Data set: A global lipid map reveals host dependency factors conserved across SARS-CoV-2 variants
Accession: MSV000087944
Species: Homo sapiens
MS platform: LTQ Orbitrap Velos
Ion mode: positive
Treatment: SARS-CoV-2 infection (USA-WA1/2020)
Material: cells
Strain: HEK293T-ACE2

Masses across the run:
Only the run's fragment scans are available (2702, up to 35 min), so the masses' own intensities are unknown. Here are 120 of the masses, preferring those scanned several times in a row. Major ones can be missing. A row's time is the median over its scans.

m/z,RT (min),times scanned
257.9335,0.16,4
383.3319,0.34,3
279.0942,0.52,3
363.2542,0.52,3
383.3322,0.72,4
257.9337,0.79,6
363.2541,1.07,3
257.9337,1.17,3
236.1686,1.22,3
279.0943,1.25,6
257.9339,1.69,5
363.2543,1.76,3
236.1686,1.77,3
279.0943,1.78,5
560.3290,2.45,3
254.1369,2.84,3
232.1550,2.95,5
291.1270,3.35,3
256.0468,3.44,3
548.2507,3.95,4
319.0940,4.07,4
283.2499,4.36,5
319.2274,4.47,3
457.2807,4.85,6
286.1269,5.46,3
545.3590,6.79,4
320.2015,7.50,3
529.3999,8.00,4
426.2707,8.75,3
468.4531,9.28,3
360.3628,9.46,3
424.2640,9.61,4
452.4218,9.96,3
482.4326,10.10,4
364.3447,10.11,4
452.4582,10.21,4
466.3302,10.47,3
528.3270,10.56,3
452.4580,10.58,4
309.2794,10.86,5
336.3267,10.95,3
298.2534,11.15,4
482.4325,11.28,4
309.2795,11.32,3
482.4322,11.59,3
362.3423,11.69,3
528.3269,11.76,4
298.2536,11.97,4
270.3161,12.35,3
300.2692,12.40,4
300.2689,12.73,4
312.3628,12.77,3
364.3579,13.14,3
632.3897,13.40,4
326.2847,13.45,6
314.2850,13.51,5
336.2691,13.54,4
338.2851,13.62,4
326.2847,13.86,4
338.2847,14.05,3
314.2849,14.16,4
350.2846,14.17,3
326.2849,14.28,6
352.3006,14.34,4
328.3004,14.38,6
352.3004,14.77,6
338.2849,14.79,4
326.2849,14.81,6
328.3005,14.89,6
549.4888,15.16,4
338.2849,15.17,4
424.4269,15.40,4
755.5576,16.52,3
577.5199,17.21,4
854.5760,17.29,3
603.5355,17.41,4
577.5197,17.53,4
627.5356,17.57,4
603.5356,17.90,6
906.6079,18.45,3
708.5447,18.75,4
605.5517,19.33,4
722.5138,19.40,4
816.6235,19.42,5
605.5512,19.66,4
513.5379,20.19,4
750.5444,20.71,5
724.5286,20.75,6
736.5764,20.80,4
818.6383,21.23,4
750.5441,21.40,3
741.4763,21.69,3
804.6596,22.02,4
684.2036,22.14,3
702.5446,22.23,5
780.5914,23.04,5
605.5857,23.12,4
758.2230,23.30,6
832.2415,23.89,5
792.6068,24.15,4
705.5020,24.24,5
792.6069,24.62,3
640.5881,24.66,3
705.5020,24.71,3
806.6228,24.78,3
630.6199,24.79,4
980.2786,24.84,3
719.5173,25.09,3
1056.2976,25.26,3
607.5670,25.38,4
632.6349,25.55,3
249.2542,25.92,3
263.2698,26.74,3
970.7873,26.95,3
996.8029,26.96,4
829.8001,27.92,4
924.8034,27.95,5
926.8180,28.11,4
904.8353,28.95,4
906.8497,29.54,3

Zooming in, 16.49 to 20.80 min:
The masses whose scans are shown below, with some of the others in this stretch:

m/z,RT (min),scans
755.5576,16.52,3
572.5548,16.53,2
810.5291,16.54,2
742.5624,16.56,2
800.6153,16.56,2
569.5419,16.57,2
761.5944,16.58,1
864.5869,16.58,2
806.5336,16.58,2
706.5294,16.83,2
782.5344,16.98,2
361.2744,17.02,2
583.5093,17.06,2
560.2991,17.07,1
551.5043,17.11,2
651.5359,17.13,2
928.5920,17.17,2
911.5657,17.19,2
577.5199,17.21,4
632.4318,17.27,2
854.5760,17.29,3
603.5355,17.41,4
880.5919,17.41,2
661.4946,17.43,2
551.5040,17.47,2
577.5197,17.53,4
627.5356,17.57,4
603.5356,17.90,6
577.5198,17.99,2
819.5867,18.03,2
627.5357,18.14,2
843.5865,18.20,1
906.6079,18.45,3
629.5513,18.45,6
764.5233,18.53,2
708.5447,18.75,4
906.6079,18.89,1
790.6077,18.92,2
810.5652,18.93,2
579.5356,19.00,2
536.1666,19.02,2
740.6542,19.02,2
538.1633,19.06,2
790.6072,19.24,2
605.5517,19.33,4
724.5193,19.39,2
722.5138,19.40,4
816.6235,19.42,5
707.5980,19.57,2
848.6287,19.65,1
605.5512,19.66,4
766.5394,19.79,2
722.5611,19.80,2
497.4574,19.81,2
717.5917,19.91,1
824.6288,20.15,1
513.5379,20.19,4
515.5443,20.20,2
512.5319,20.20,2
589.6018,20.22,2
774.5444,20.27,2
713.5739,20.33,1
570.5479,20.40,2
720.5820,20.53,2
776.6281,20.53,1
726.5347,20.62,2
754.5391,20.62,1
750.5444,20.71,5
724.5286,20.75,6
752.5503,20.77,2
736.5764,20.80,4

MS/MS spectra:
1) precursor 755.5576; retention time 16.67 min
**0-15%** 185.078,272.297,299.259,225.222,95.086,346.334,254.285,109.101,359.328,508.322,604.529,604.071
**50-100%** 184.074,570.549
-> Candidate ion formulas, none certain: C45H75N2O7+, score 0.11.

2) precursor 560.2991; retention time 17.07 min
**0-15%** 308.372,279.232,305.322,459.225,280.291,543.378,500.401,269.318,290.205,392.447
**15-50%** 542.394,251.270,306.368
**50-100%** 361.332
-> Candidate ion formulas, none certain: C27H47NO9P+, score 0.14.

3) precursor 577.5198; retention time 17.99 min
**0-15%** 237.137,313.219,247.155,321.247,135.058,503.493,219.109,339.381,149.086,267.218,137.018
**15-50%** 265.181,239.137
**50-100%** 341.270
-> Ion formula probably C37H69O4+.
Assigned peaks: 341.270 = C20H37O4+; 265.181 = C16H25O3+

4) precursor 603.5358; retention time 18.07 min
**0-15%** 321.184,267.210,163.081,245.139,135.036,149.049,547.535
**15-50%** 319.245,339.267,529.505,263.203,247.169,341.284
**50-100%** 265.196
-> Ion formula C39H71O4+; adduct and structure open. A better scan would help confirm this.

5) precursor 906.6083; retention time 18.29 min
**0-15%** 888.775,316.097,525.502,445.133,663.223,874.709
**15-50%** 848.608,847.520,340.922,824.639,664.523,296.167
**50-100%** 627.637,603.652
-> Ion formula probably C47H89NO13P+.

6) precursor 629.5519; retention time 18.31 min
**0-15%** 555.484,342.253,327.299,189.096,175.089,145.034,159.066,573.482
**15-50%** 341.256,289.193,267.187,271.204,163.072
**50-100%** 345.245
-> Ion formula probably C41H73O4+.

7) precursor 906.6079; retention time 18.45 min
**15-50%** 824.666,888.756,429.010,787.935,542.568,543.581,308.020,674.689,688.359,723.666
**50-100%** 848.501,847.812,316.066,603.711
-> Ion formula probably C47H89NO13P+. Much of the strong signal is not assigned to this ion.

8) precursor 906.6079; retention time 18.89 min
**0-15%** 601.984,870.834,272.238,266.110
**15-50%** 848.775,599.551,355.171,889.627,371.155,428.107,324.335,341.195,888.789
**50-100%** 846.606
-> Ion formula probably C47H89NO13P+. This ion alone may not settle the call.

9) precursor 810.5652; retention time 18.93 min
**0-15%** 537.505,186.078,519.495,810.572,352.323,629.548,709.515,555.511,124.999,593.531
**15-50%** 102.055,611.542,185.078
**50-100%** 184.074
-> Ion C45H81NO9P+, likely [M+H]+ of C45H80NO9P; structure open.
Assigned peaks: 810.572 = C45H81NO9P+ precursor; 611.542 = C41H71O3+; 537.505 = C38H65O+; 519.495 = C38H63+; 184.074 = C5H15NO4P+; 102.055 = C4H8NO2+

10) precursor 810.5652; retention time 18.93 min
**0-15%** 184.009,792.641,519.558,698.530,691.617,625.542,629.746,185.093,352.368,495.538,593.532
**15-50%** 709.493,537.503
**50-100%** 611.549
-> Ion formula probably C45H81NO9P+.
Assigned peaks: 698.530 = C43H73NO4P+; 625.542 = C38H73O6+; 537.503 = C38H65O+

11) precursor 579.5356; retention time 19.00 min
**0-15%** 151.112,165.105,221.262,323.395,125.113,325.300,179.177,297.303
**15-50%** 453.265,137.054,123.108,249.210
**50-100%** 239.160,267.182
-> Ion formula C37H71O4+; adduct and structure open. A better scan would help confirm this. Much of the strong signal is not assigned to this ion.

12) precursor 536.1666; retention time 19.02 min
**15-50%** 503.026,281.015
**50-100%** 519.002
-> Likely siloxane background ion. A better scan would help confirm this.

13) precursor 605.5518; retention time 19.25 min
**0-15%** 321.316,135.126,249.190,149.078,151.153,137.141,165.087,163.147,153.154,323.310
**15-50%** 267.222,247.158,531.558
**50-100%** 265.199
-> Ion formula C39H73O4+; adduct and structure open. A better scan would help confirm this. Much of the strong signal is not assigned to this ion.

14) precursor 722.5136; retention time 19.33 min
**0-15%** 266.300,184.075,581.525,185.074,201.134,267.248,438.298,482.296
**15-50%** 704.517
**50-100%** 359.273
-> Ion formula probably C41H73NO7P+.

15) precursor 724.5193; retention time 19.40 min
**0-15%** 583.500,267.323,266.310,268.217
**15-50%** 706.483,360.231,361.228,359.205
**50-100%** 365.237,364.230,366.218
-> Probably PE O-36:6, C41H72NO7P, as [M+H]+. The selected precursor is its M+2 isotope peak.

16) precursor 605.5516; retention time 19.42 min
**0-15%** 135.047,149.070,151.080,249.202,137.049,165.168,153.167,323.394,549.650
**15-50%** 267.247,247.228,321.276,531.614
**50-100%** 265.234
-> Ion formula C39H73O4+; adduct and structure open. A better scan would help confirm this. Much of the strong signal is not assigned to this ion.

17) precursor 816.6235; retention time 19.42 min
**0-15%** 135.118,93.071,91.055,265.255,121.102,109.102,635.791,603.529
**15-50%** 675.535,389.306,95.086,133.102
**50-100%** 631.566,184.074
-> Ion formula probably C44H87N3O8P+. This ion alone may not settle the call.
Assigned peaks: 675.535 = C38H76O7P+; 389.306 = C25H41O3+; 184.074 = C5H15NO4P+; 135.118 = C10H15+; 133.102 = C10H13+; 121.102 = C9H13+; 109.102 = C8H13+; 95.086 = C7H11+; 93.071 = C7H9+; 91.055 = C7H7+

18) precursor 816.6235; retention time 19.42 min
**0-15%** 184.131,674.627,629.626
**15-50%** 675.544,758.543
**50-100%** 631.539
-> Ion formula probably C44H87N3O8P+. This ion alone may not settle the call.

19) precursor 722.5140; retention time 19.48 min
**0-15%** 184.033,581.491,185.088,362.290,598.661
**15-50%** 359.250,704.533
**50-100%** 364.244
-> Ion formula C41H73NO7P+; adduct and structure open. A better scan would help confirm this.

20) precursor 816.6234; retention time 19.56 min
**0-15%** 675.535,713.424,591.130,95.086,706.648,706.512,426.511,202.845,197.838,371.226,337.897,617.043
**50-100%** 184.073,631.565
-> Ion formula probably C44H87N3O8P+. This ion alone may not settle the call.
Assigned peaks: 706.648 = C43H84N3O4+; 675.535 = C38H76O7P+; 184.073 = C5H15NO4P+; 95.086 = C7H11+

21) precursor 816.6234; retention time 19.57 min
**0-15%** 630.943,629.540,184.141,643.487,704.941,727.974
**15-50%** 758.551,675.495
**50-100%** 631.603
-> Ion formula probably C44H87N3O8P+. This ion alone may not settle the call.
Assigned peaks: 629.540 = C36H74N2O4P+

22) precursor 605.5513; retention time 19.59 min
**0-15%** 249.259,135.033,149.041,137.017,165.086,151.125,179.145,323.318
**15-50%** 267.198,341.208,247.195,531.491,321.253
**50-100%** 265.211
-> Ion formula probably C39H73O4+. A better scan would help confirm this. Much of the strong signal is not assigned to this ion.

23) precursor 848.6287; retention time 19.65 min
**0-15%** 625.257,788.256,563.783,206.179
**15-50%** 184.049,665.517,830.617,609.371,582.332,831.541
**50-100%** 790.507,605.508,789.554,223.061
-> Losses from the precursor: H2O to 830.617, C3H9N to 789.554.

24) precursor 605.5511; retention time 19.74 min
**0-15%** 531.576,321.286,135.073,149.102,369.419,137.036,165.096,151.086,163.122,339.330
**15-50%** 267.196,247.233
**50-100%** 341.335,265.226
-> Ion formula probably C39H73O4+. A better scan would help confirm this. Much of the strong signal is not assigned to this ion.

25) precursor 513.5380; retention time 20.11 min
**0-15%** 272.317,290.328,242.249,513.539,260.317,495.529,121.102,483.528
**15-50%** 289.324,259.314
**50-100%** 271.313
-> Likely inorganic or metal-containing ion. A better scan would help confirm this.

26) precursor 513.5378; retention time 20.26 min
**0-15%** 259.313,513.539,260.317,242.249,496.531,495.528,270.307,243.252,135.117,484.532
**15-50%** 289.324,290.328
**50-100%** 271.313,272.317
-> Likely inorganic or metal-containing ion. A better scan would help confirm this.

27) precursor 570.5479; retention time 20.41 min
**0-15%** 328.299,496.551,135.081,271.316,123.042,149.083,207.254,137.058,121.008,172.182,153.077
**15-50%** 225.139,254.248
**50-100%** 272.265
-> Ion formula probably C35H72NO4+. A better scan would help confirm this. Much of the strong signal is not assigned to this ion.

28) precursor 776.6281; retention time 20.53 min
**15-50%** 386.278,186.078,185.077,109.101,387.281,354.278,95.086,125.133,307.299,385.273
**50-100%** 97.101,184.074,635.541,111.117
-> Low-mass fragments fit 125.133 C9H17+, 111.117 C8H15+, 109.101 C8H13+, 97.101 C7H13+, 95.086 C7H11+.

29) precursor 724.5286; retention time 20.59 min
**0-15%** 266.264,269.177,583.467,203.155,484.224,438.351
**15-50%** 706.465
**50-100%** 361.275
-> Ion formula probably C41H75NO7P+.
Assigned peaks: 361.275 = C23H37O3+

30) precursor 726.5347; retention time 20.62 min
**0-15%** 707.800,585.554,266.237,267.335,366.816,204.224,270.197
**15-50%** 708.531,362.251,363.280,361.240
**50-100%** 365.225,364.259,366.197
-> Ion formula probably C41H75NO7P+. The selected precursor is its M+2 isotope peak.

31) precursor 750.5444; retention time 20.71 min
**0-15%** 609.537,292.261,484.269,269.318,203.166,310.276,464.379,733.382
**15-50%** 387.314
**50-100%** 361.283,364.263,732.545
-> Ion formula probably C43H77NO7P+.

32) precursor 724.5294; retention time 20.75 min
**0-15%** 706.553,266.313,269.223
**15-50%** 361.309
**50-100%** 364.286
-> Ion formula C41H75NO7P+; adduct and structure open. Likely class: Glycerophospholipids. A better scan would help confirm this.
Assigned peaks: 364.286 = C22H38NO3+

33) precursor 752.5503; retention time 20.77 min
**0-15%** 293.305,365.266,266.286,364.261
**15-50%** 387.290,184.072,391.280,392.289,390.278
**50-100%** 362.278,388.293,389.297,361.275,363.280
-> Ion formula probably C43H77NO7P+. The selected precursor is its M+2 isotope peak.

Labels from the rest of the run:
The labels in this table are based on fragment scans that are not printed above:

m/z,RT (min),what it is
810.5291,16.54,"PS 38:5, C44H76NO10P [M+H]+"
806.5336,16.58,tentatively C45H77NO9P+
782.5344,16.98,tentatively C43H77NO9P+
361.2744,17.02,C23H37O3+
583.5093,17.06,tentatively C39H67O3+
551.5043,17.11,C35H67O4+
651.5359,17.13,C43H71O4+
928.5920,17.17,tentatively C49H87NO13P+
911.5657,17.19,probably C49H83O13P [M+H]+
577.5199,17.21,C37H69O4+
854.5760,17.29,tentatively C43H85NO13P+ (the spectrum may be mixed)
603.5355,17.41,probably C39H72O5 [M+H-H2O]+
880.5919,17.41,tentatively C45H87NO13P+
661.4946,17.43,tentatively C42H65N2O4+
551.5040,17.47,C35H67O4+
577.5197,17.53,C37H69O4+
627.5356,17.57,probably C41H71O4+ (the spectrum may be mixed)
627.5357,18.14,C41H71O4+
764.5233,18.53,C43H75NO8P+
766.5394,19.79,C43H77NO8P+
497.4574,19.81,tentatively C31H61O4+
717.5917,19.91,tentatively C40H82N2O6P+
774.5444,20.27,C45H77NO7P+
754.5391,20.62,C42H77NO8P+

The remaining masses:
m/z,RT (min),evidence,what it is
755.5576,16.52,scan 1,unknown
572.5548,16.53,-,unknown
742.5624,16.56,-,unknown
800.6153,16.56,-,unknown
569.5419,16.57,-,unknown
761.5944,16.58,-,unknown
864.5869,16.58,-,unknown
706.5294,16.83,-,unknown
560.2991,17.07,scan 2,unknown
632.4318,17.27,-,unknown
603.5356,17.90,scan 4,probably C39H71O4+
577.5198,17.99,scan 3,tentatively C37H69O4+
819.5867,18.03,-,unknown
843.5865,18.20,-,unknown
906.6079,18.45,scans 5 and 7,tentatively C47H89NO13P+
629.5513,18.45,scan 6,tentatively C41H73O4+
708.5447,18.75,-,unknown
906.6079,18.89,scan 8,tentatively C47H89NO13P+
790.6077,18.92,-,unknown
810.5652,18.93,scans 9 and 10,probably C45H80NO9P [M+H]+
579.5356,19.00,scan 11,probably C37H71O4+ (the spectrum may be mixed)
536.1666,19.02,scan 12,probably a siloxane background ion
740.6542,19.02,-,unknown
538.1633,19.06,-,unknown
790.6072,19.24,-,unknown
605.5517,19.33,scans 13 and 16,probably C39H73O4+ (the spectrum may be mixed)
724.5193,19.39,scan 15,perhaps an isotope peak of C41H73NO7P+
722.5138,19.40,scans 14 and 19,tentatively C41H73NO7P+
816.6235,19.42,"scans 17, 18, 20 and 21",tentatively C44H87N3O8P+
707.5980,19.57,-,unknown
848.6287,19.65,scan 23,unknown
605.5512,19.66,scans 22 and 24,tentatively C39H73O4+ (the spectrum may be mixed)
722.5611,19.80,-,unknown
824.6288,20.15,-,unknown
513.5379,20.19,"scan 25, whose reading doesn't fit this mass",unknown
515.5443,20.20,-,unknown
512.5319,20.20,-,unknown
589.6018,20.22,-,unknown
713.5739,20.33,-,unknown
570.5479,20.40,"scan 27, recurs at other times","tentatively C35H72NO4+ (the spectrum may be mixed) (perhaps background, or a peak's tail)"
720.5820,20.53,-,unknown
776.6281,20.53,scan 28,unknown
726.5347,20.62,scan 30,perhaps an isotope peak of C41H75NO7P+
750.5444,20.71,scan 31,tentatively C43H77NO7P+
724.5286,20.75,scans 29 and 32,tentatively C41H75NO7P+
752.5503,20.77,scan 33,perhaps an isotope peak of C43H77NO7P+
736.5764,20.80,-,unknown